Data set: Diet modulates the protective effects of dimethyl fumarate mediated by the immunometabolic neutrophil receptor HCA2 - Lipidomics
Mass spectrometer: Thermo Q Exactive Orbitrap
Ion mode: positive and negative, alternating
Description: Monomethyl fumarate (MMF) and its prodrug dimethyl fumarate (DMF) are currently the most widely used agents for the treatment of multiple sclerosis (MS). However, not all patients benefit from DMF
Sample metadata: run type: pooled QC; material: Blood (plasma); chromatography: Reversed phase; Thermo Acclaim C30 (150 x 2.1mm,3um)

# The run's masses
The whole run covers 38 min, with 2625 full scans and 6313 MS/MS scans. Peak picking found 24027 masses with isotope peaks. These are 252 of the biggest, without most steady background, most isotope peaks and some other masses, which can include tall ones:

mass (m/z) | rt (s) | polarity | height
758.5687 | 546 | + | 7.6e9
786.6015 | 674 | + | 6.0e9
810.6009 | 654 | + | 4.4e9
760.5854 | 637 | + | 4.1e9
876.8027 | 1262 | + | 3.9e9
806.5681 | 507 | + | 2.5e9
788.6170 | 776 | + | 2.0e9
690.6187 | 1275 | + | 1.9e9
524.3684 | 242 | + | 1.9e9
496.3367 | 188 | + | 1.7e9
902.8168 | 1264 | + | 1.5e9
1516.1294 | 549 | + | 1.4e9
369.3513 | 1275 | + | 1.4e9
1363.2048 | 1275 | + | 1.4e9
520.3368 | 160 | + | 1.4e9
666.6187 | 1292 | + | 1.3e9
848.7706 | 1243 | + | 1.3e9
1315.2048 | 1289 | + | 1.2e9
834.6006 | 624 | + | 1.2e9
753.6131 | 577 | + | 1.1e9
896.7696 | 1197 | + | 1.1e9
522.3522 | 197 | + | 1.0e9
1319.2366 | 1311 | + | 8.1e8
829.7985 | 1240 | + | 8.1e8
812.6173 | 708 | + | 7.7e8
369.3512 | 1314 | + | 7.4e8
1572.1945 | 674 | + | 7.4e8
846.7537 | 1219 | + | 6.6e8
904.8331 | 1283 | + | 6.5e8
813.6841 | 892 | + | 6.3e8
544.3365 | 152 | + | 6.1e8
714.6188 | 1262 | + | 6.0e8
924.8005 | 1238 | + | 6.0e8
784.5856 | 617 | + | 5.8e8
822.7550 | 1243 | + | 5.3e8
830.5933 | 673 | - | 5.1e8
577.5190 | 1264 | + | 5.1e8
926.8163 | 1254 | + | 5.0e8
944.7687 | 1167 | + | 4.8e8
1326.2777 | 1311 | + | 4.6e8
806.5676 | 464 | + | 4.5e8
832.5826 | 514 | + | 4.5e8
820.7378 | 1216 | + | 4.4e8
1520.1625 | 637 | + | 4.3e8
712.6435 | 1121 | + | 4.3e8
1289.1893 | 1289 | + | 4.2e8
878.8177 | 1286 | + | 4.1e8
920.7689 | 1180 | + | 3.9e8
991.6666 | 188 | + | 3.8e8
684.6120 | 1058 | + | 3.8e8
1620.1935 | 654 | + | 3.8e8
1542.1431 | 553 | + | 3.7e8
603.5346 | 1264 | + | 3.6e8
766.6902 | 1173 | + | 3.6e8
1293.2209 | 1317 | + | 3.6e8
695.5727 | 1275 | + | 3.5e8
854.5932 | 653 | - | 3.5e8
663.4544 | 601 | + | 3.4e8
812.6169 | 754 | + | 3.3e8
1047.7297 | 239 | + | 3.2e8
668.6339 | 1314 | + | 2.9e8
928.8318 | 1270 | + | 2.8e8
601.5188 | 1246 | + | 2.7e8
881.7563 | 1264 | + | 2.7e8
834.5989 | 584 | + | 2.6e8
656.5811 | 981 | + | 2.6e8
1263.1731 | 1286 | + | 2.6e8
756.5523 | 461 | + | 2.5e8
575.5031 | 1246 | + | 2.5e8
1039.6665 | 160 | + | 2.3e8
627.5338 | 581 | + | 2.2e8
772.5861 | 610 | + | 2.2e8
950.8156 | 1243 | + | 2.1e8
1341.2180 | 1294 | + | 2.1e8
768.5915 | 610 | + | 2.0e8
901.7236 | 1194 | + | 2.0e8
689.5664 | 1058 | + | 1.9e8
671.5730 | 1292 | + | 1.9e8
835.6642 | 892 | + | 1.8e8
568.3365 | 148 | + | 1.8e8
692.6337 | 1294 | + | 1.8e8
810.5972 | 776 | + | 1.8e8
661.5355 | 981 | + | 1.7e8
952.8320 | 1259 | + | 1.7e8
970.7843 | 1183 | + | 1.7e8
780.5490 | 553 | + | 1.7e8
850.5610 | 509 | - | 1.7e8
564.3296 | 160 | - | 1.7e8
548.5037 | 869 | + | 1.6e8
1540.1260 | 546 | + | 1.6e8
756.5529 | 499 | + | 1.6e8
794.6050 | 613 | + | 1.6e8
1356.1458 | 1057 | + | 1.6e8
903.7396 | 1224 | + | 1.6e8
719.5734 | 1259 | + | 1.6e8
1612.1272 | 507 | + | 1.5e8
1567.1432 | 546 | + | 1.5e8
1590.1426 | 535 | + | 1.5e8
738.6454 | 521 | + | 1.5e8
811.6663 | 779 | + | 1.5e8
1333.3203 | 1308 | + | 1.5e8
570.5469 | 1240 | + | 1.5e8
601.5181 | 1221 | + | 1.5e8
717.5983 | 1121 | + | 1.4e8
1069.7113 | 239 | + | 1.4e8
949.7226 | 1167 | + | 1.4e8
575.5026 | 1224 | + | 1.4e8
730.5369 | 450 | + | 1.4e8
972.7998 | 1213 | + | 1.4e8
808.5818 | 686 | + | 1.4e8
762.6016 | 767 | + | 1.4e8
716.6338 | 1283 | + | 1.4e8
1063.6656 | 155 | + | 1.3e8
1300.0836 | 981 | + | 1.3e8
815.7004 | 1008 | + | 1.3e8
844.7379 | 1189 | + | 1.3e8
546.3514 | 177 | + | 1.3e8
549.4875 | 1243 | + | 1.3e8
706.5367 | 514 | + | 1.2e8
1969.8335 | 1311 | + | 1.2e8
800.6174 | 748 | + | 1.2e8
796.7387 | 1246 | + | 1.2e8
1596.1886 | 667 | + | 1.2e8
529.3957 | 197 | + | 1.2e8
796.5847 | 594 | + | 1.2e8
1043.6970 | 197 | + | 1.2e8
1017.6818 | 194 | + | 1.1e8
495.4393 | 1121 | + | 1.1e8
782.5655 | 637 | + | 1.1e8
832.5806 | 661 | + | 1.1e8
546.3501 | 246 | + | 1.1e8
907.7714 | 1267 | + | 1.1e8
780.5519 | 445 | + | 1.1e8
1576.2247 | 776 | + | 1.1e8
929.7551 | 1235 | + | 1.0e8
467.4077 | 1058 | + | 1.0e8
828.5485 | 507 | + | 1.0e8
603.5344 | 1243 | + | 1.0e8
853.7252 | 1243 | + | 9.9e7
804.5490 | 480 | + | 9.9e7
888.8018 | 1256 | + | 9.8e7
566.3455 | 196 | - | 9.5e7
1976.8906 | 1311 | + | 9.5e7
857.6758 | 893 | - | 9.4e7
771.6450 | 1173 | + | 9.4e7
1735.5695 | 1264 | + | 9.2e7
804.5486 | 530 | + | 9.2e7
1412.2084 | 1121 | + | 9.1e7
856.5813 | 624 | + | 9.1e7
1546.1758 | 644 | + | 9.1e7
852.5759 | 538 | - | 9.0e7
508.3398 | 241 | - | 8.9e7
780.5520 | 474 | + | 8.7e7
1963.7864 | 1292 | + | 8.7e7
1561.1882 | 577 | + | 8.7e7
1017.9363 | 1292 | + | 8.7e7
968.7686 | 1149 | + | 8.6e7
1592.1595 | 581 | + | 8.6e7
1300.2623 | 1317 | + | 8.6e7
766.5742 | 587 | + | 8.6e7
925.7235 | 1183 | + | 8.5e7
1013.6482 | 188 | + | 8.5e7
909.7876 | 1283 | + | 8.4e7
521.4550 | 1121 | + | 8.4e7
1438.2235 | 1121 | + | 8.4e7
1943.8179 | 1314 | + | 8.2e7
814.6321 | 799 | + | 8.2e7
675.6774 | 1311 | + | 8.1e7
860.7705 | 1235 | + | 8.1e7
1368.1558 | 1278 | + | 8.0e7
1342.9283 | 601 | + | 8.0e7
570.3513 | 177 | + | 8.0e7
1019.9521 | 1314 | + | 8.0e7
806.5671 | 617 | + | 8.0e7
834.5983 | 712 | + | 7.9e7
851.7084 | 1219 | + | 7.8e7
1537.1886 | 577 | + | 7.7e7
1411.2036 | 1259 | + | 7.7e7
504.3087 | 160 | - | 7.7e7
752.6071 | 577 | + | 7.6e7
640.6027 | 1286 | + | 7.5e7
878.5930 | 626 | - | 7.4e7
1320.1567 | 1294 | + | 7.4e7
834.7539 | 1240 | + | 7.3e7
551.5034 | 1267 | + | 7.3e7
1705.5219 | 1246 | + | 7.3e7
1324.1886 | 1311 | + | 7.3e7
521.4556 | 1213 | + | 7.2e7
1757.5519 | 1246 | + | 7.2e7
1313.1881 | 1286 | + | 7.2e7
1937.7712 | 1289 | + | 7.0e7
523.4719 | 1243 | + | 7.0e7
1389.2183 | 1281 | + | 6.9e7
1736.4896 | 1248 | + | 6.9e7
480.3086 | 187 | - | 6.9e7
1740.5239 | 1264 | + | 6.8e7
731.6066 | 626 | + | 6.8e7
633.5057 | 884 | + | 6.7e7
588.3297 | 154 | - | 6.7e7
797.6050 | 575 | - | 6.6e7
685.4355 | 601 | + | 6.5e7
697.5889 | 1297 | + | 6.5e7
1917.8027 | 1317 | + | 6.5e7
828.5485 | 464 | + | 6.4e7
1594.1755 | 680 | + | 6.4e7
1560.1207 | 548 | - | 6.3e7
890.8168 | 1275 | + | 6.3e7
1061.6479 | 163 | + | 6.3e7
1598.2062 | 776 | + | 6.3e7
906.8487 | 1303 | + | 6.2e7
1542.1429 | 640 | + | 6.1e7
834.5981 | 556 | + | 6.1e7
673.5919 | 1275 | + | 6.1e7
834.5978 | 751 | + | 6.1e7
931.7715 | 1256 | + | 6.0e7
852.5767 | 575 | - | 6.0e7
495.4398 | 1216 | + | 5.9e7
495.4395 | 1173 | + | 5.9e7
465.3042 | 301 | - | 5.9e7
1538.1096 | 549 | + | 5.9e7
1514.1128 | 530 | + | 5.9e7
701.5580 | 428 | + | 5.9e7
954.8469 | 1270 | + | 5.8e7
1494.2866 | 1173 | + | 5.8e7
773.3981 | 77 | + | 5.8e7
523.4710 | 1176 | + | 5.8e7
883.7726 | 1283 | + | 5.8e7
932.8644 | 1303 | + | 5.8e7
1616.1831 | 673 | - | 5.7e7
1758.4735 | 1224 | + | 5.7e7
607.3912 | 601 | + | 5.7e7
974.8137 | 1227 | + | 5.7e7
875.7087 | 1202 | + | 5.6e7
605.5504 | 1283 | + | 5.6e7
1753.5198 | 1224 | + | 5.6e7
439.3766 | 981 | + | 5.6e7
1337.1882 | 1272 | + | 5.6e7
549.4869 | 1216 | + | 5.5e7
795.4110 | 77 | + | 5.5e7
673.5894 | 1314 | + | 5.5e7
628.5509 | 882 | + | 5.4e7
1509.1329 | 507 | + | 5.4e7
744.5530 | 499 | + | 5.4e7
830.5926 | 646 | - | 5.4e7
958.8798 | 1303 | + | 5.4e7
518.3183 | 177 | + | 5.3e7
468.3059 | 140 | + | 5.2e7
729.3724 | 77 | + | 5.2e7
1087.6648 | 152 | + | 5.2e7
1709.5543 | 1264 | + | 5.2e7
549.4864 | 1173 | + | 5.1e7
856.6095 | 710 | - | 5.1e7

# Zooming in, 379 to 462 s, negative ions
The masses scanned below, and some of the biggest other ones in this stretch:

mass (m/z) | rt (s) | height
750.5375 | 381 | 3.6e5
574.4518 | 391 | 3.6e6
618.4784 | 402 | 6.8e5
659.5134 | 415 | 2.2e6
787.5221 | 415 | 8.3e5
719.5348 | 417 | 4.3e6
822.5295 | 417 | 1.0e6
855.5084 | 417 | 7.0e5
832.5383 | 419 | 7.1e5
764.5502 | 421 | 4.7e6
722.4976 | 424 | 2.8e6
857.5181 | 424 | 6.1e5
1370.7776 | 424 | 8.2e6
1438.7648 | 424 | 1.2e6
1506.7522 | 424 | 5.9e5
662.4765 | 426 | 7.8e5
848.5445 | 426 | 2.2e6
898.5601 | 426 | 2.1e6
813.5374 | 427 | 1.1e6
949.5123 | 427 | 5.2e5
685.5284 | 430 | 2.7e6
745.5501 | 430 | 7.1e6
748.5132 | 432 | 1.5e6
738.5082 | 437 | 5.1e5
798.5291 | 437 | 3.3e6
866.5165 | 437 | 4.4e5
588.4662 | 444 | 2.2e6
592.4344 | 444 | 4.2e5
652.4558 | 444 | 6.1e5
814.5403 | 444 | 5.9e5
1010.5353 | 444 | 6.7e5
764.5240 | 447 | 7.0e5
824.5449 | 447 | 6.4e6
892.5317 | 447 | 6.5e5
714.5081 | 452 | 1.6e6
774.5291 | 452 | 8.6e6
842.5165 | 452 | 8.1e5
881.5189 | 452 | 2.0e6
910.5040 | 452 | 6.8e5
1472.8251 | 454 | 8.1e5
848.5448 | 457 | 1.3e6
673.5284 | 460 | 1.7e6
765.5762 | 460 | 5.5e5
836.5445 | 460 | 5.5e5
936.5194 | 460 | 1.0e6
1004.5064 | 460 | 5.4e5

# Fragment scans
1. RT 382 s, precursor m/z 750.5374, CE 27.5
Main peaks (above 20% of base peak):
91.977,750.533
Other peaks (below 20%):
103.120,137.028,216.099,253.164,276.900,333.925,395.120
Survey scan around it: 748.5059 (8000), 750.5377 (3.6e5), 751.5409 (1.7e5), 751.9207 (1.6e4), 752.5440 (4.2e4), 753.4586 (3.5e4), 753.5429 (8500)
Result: Ion formula probably C39H76NO12-. Another ion of the same compound would help confirm this. (p = 0.85).
Assigned peaks: 395.120: C15H23O12-; 750.533: precursor

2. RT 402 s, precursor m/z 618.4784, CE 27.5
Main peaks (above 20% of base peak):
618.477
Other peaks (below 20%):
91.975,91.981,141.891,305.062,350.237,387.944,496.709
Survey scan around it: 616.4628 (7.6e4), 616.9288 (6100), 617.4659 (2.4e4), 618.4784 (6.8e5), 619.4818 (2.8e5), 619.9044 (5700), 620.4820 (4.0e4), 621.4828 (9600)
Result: Ion C34H68NO6S-, likely [M-H]- of C34H69NO6S; structure open. A better scan would help confirm this. (p = 0.74).
Candidates for C34H69NO6S [M-H]-, with the chance of each: 35% Sulfobacin A, CC(C)CCCCCCCCCCCC(O)CC(=O)NC(CS(=O)(=O)O)C(O)CCCCCCCCCCCC(C)C; 65% none of these
Assigned peaks: 91.981: CH2NO2S-; 350.237: C17H36NO4S-; 618.477: precursor

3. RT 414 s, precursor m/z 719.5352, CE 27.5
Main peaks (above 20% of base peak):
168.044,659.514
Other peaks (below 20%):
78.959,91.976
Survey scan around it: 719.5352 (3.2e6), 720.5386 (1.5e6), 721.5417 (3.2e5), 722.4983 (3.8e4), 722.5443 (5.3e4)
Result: Level 3: SM 32:1;O2 | C37H75N2O6P | [M+HCOO]-.
Assigned peaks: 78.959: O3P-; 168.044: C4H11NO4P-; 659.514: C36H72N2O6P-

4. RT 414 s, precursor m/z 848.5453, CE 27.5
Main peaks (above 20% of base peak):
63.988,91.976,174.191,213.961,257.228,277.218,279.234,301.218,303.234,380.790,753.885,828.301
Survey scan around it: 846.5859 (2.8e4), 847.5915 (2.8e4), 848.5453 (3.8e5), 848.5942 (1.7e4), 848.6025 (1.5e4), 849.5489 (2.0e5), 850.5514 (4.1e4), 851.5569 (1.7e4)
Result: Ion formula probably C47H79NO10P-. (p = 0.66).
Assigned peaks: 257.228: C19H29-; 277.218: C18H29O2-; 279.234: C18H31O2-; 301.218: C20H29O2-; 303.234: C20H31O2-

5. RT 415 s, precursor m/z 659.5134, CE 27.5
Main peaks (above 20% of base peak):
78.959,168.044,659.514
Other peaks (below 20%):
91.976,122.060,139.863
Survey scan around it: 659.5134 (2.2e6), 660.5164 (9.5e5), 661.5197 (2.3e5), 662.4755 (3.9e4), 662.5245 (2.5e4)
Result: Appears at about the same time as scan 3, whose fragments include this mass, so it may be a piece formed before the scan. From this scan alone: Ion C36H72N2O6P-, likely [M-H]- of C36H73N2O6P; structure open. (p = 0.98).
Assigned peaks: 78.959: O3P-; 168.044: C4H11NO4P-; 659.514: precursor

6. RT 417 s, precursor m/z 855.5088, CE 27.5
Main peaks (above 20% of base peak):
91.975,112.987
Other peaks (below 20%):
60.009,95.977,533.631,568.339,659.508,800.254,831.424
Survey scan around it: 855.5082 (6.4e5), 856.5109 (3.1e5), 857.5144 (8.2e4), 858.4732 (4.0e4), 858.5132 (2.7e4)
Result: Probably PI 36:5, C45H77O13P, as [M-H]-. A better scan would help confirm this. (p = 0.75).
Assigned peaks: 112.987: C4HO4-

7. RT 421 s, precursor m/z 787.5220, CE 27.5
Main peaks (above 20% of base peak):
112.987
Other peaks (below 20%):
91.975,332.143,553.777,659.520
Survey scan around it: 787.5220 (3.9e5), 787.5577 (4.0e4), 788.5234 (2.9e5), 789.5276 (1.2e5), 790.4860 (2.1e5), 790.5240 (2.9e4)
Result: Appears at about the same time as scan 3, and the two masses fit one molecule, C37H75N2O6P, as [M+HCOO]- there and [M+HCOO+HCOONa]- here. That would make the ion C39H77N2NaO10P-.
Assigned peaks: 112.987: C2H2NaO4-

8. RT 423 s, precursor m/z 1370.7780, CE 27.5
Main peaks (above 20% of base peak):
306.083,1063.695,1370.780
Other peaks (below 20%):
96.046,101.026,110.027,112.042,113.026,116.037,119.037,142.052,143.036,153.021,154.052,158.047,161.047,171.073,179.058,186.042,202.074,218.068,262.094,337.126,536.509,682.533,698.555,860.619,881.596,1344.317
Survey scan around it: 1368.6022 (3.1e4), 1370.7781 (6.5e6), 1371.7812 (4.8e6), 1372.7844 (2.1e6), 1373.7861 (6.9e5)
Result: [M-H]- of C65H117N3O27; a weak lead is CCCCCCCCCCCCCC=CC(O)C(COC1OC(CO)C(OC2OC(CO)C(OC3OC(CO)C(O)C(O)C3NC(C)=O)C(OC3(C(=O)O)CC(O)C(NC(=O)CO)C(C(O)C(O)CO)O3)C2O)C(O)C1O)NC(=O)CCCCCCCCCCCCCCC or something close to it. (p = 0.52). Class: Sphingolipids.
Candidates for C65H117N3O27 [M-H]-, with the chance of each: 41% CCCCCCCCCCCCCC=CC(O)C(COC1OC(CO)C(OC2OC(CO)C(OC3OC(CO)C(O)C(O)C3NC(C)=O)C(OC3(C(=O)O)CC(O)C(NC(=O)CO)C(C(O)C(O)CO)O3)C2O)C(O)C1O)NC(=O)CCCCCCCCCCCCCCC; 8% GM2 t18:0/16:1, CCCCCCC=CCCCCCCCC(=O)NC(COC1OC(CO)C(OC2OC(CO)C(OC3OC(CO)C(O)C(O)C3NC(C)=O)C(OC3(C(=O)O)CC(O)C(NC(C)=O)C(C(O)C(O)CO)O3)C2O)C(O)C1O)C(O)C(O)CCCCCCCCCCCCCC; 51% none of these
Assigned peaks: 101.026: C4H5O3-; 113.026: C5H5O3-; 116.037: C4H6NO3-; 142.052: C6H8NO3-; 143.036: C6H7O4-; 154.052: C7H8NO3-; 158.047: C6H8NO4-; 161.047: C6H9O5-; 179.058: C6H11O6-; 186.042: C7H8NO5-; 202.074: C8H12NO5-; 218.068: C8H12NO6-; 262.094: C10H16NO7-; 306.083: C11H16NO9-; 1370.780: precursor

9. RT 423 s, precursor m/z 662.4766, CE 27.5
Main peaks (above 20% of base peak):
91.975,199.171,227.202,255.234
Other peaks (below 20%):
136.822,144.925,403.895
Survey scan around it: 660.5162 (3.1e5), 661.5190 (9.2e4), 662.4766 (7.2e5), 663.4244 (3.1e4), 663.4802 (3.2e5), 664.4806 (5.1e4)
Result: [M-H]- of C35H70NO8P; a weak lead is CCCCCCCCCCCCCCC(=O)OCC(COP(=O)(O)OCCCN)OC(=O)CCCCCCCCCCCCC or something close to it. (p = 0.52). Class: Glycerophospholipids.
Assigned peaks: 199.171: C12H23O2-; 227.202: C14H27O2-; 255.234: C16H31O2-

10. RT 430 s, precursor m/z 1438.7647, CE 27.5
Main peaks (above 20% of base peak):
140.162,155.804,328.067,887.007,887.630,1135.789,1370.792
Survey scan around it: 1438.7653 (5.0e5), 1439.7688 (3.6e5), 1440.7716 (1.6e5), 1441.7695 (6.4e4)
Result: Elutes with scan 8, and the two masses fit one molecule, C65H117N3O27, as [M-H]- there and [M-H+HCOONa]- here. [M-H+HCOONa]- of C65H117N3O27; a weak lead is CCCCCCCCCCCCCC=CC(O)C(COC1OC(CO)C(OC2OC(CO)C(OC3OC(CO)C(O)C(O)C3NC(C)=O)C(OC3(C(=O)O)CC(O)C(NC(=O)CO)C(C(O)C(O)CO)O3)C2O)C(O)C1O)NC(=O)CCCCCCCCCCCCCCC or something close to it. (p = 0.52) Class: Sphingolipids. Another ion of the same compound would help confirm this.

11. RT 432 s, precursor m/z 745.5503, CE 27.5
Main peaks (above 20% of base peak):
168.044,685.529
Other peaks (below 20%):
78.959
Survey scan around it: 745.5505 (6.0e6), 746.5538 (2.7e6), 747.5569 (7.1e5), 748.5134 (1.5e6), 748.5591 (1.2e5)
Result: Lipid SM 34:2;O2 (C39H77N2O6P, [M+HCOO]-); chains and positions are not fixed. (p = 0.95).
Assigned peaks: 78.959: O3P-; 168.044: C4H11NO4P-; 685.529: C38H74N2O6P-

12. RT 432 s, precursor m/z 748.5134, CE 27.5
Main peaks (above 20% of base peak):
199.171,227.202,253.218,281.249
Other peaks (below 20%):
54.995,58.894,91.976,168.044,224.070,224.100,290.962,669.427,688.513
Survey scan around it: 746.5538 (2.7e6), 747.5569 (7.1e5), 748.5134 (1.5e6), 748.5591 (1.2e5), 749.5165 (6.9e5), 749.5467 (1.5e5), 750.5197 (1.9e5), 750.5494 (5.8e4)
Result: Ion C39H75NO10P-, likely [M+HCOO]- of C38H74NO8P; structure open. (p = 0.97).
Assigned peaks: 168.044: C4H11NO4P-; 199.171: C12H23O2-; 224.070: C7H15NO5P-; 227.202: C14H27O2-; 253.218: C16H29O2-; 281.249: C18H33O2-

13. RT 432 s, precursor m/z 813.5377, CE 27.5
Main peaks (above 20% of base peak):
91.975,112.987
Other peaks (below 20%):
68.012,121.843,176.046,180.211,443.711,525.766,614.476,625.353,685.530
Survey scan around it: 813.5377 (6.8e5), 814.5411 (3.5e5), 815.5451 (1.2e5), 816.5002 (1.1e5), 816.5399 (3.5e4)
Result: Comes out with scan 11, and the two masses fit one molecule, C39H77N2O6P, as [M+HCOO]- there and [M+HCOO+HCOONa]- here. The ion is then C41H79N2NaO10P-.
Assigned peaks: 68.012: CH3NNaO-; 112.987: C2H2NaO4-; 176.046: C4H12NNaO3P-; 625.353: C31H55NaO9P-

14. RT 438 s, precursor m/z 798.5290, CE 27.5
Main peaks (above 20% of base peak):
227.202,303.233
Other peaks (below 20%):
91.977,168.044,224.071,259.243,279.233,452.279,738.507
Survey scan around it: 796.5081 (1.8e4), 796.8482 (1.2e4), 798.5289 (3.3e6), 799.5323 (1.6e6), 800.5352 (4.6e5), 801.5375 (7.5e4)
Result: Fragments are those of a phosphatidylcholine. Mass fits PC 14:0_20:4, C42H76NO8P, as [M+HCOO]-.
Assigned peaks: 227.202: C14H27O2-; 259.243: C19H31-; 279.233: C18H31O2-; 303.233: C20H31O2-; 452.279: C21H43NO7P-; 738.507: C41H73NO8P-

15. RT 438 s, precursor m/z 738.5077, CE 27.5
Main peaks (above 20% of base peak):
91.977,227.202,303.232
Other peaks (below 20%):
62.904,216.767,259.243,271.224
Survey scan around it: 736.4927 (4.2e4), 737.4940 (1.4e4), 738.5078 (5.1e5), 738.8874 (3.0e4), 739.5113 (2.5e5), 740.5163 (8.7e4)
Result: Ion C41H73NO8P-, likely [M-H]- of C41H74NO8P; structure open. (p = 0.98).
Candidates for C41H74NO8P [M-H]-, with the chance of each: 26% CCC=CCC=CCC=CCC=CCCCCCCC(=O)OC(COC(=O)CCCCCCCCCCCCC)COP(=O)(O)OCCN(C)C; 20% CCC=CCC=CCC=CCC=CCCCCCCC(=O)OCC(COP(=O)(O)OCCN(C)C)OC(=O)CCCCCCCCCCCCC; 54% none of these
Assigned peaks: 227.202: C14H27O2-; 259.243: C19H31-; 303.232: C20H31O2-

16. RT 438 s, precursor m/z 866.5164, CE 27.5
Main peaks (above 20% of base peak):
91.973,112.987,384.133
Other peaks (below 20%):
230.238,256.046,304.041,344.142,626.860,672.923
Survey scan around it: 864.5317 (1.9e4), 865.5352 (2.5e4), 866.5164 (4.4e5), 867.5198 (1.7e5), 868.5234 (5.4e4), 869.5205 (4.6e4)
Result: Comes out with scan 14, and the two masses fit one molecule, C42H76NO8P, as [M+HCOO]- there and [M+HCOO+HCOONa]- here. That would make the ion C44H78NNaO12P-.

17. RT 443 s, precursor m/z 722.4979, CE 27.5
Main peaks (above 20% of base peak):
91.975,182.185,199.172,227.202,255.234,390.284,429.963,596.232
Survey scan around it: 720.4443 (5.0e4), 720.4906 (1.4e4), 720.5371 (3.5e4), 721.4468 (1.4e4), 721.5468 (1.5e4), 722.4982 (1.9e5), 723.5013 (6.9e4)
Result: Ion C37H73NO10P-, likely [M+HCOO]- of C36H72NO8P; structure open. (p = 0.92). Class: Glycerophospholipids.
Assigned peaks: 199.172: C12H23O2-; 227.202: C14H27O2-; 255.234: C16H31O2-

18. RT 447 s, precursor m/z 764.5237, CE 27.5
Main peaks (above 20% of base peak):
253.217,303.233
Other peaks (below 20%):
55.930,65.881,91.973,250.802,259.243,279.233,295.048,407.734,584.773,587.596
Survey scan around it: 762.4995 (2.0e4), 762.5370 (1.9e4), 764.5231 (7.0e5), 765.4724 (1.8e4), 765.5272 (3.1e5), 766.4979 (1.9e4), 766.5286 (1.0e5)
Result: Ion C43H75NO8P-, likely [M-H]- of C43H76NO8P; structure open. (p = 0.95). Class: Glycerophospholipids.
Candidates for C43H76NO8P [M-H]-, with the chance of each: 29% CCCCCC=CCC=CCC=CCC=CCCCC(=O)OC(COC(=O)CCCCCCCC=CCCCCCC)COP(=O)(O)OCCN(C)C; 17% CCCCCC=CCC=CCC=CCC=CCCCC(=O)OCC(COP(=O)(O)OCCN(C)C)OC(=O)CCCCCCCC=CCCCCCC; 54% none of these
Assigned peaks: 253.217: C16H29O2-; 259.243: C19H31-; 279.233: C18H31O2-; 303.233: C20H31O2-

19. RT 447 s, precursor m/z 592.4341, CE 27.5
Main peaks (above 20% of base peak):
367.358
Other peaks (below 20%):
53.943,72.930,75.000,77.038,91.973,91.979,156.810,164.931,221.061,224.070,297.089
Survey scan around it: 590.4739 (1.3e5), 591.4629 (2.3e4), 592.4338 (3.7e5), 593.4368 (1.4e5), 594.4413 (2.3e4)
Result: Ion formula probably C31H63NO7P-. (p = 0.60).
Candidates for C31H64NO7P [M-H]-, with the chance of each: 42% CCCCCCCCCCCCCCCCCCCCCCCC(=O)OCC(O)COP(=O)(O)OCCN(C)C; 58% none of these
Assigned peaks: 224.070: C7H15NO5P-; 367.358: C24H47O2-

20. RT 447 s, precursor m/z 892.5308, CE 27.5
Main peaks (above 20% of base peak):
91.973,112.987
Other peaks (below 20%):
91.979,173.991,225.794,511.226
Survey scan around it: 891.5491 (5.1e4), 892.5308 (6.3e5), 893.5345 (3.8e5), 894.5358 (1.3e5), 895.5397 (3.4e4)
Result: Composition C46H80NNaO12P-; not identified further. Another ion of the same compound would help confirm this. (p = 0.96)

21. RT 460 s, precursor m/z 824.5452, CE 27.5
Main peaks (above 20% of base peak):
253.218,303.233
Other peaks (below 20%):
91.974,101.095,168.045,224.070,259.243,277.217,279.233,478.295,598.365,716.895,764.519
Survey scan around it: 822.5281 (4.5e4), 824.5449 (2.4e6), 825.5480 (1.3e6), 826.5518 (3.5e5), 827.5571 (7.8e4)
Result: [M+HCOO]- of PC 16:1_20:4, C44H78NO8P (rule-based lipid annotation).
Assigned peaks: 253.218: C16H29O2-; 259.243: C19H31-; 277.217: C18H29O2-; 279.233: C18H31O2-; 303.233: C20H31O2-; 478.295: C23H45NO7P-

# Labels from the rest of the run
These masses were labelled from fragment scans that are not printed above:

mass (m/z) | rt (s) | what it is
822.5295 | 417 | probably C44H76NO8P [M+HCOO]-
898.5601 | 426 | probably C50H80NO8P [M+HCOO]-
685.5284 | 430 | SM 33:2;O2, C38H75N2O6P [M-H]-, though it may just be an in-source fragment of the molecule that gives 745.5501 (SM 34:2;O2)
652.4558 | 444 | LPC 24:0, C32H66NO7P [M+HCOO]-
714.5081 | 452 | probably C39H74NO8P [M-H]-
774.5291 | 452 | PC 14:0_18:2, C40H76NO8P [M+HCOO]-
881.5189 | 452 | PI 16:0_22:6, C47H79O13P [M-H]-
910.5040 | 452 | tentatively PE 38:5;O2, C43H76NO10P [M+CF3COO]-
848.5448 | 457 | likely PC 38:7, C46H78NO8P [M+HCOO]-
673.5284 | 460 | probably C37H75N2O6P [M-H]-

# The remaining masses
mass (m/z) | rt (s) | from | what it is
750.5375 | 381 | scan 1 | tentatively C39H76NO12-
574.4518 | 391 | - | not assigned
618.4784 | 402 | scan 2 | probably C34H69NO6S [M-H]-
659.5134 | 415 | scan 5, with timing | C36H72N2O6P-, probably an in-source fragment of the molecule that gives 719.5348 (SM 32:1;O2)
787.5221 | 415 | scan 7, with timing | probably [M+HCOO+HCOONa]- of the molecule that gives 719.5348 (SM 32:1;O2)
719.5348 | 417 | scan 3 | SM 32:1;O2, C37H75N2O6P [M+HCOO]-
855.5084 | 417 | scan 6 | likely PI 36:5, C45H77O13P [M-H]-
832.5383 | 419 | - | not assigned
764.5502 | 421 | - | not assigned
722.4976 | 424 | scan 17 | probably C36H72NO8P [M+HCOO]-
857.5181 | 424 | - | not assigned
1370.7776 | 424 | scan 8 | tentatively CCCCCCCCCCCCCC=CC(O)C(COC1OC(CO)C(OC2OC(CO)C(OC3OC(CO)C(O)C(O)C3NC(C)=O)C(OC3(C(=O)O)CC(O)C(NC(=O)CO)C(C(O)C(O)CO)O3)C2O)C(O)C1O)NC(=O)CCCCCCCCCCCCCCC or an isomer, C65H117N3O27 [M-H]-
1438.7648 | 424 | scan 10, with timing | probably [M-H+HCOONa]- of the molecule that gives 1370.7776 (C65H117N3O27)
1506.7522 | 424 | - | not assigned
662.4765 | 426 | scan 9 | tentatively CCCCCCCCCCCCCCC(=O)OCC(COP(=O)(O)OCCCN)OC(=O)CCCCCCCCCCCCC or an isomer, C35H70NO8P [M-H]-
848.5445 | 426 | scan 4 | tentatively C47H79NO10P-
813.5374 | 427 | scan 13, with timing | probably [M+HCOO+HCOONa]- of the molecule that gives 745.5501 (SM 34:2;O2)
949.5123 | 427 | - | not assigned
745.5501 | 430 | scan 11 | SM 34:2;O2, C39H77N2O6P [M+HCOO]-
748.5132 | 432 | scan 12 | probably C38H74NO8P [M+HCOO]-
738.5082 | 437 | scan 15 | probably C41H74NO8P [M-H]-
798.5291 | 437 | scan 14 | PC 14:0_20:4, C42H76NO8P [M+HCOO]-
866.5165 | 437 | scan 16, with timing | probably [M+HCOO+HCOONa]- of the molecule that gives 798.5291 (PC 14:0_20:4)
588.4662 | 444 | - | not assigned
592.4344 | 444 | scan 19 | tentatively C31H63NO7P-
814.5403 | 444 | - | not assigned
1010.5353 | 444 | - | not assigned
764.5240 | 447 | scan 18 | probably C43H76NO8P [M-H]-
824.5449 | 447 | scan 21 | PC 16:1_20:4, C44H78NO8P [M+HCOO]-
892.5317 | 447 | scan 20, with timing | probably [M+HCOO+HCOONa]- of the molecule that gives 824.5449 (PC 16:1_20:4)
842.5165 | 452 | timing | probably [M+HCOO+HCOONa]- of the molecule that gives 774.5291 (PC 14:0_18:2)
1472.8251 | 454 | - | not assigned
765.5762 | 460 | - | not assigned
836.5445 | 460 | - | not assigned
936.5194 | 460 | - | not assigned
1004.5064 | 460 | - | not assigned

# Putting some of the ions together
- At 417 s, 3 masses probably come from one molecule, SM 32:1;O2 (C37H75N2O6P): 719.5348 [M+HCOO]-, 787.5221 [M+HCOO+HCOONa]- and 659.5134 fragment.
- At 424 s, 2 masses probably come from one molecule, tentatively CCCCCCCCCCCCCC=CC(O)C(COC1OC(CO)C(OC2OC(CO)C(OC3OC(CO)C(O)C(O)C3NC(C)=O)C(OC3(C(=O)O)CC(O)C(NC(=O)CO)C(C(O)C(O)CO)O3)C2O)C(O)C1O)NC(=O)CCCCCCCCCCCCCCC or an isomer (C65H117N3O27): 1370.7776 [M-H]- and 1438.7648 [M-H+HCOONa]-.
- At 430 s, 2 masses probably come from one molecule, SM 34:2;O2 (C39H77N2O6P): 745.5501 [M+HCOO]- and 813.5374 [M+HCOO+HCOONa]-.
- At 437 s, 2 masses probably come from one molecule, PC 14:0_20:4 (C42H76NO8P): 798.5291 [M+HCOO]- and 866.5165 [M+HCOO+HCOONa]-.
- At 447 s, 2 masses probably come from one molecule, PC 16:1_20:4 (C44H78NO8P): 824.5449 [M+HCOO]- and 892.5317 [M+HCOO+HCOONa]-.
- At 452 s, 2 masses probably come from one molecule, PC 14:0_18:2 (C40H76NO8P): 774.5291 [M+HCOO]- and 842.5165 [M+HCOO+HCOONa]-.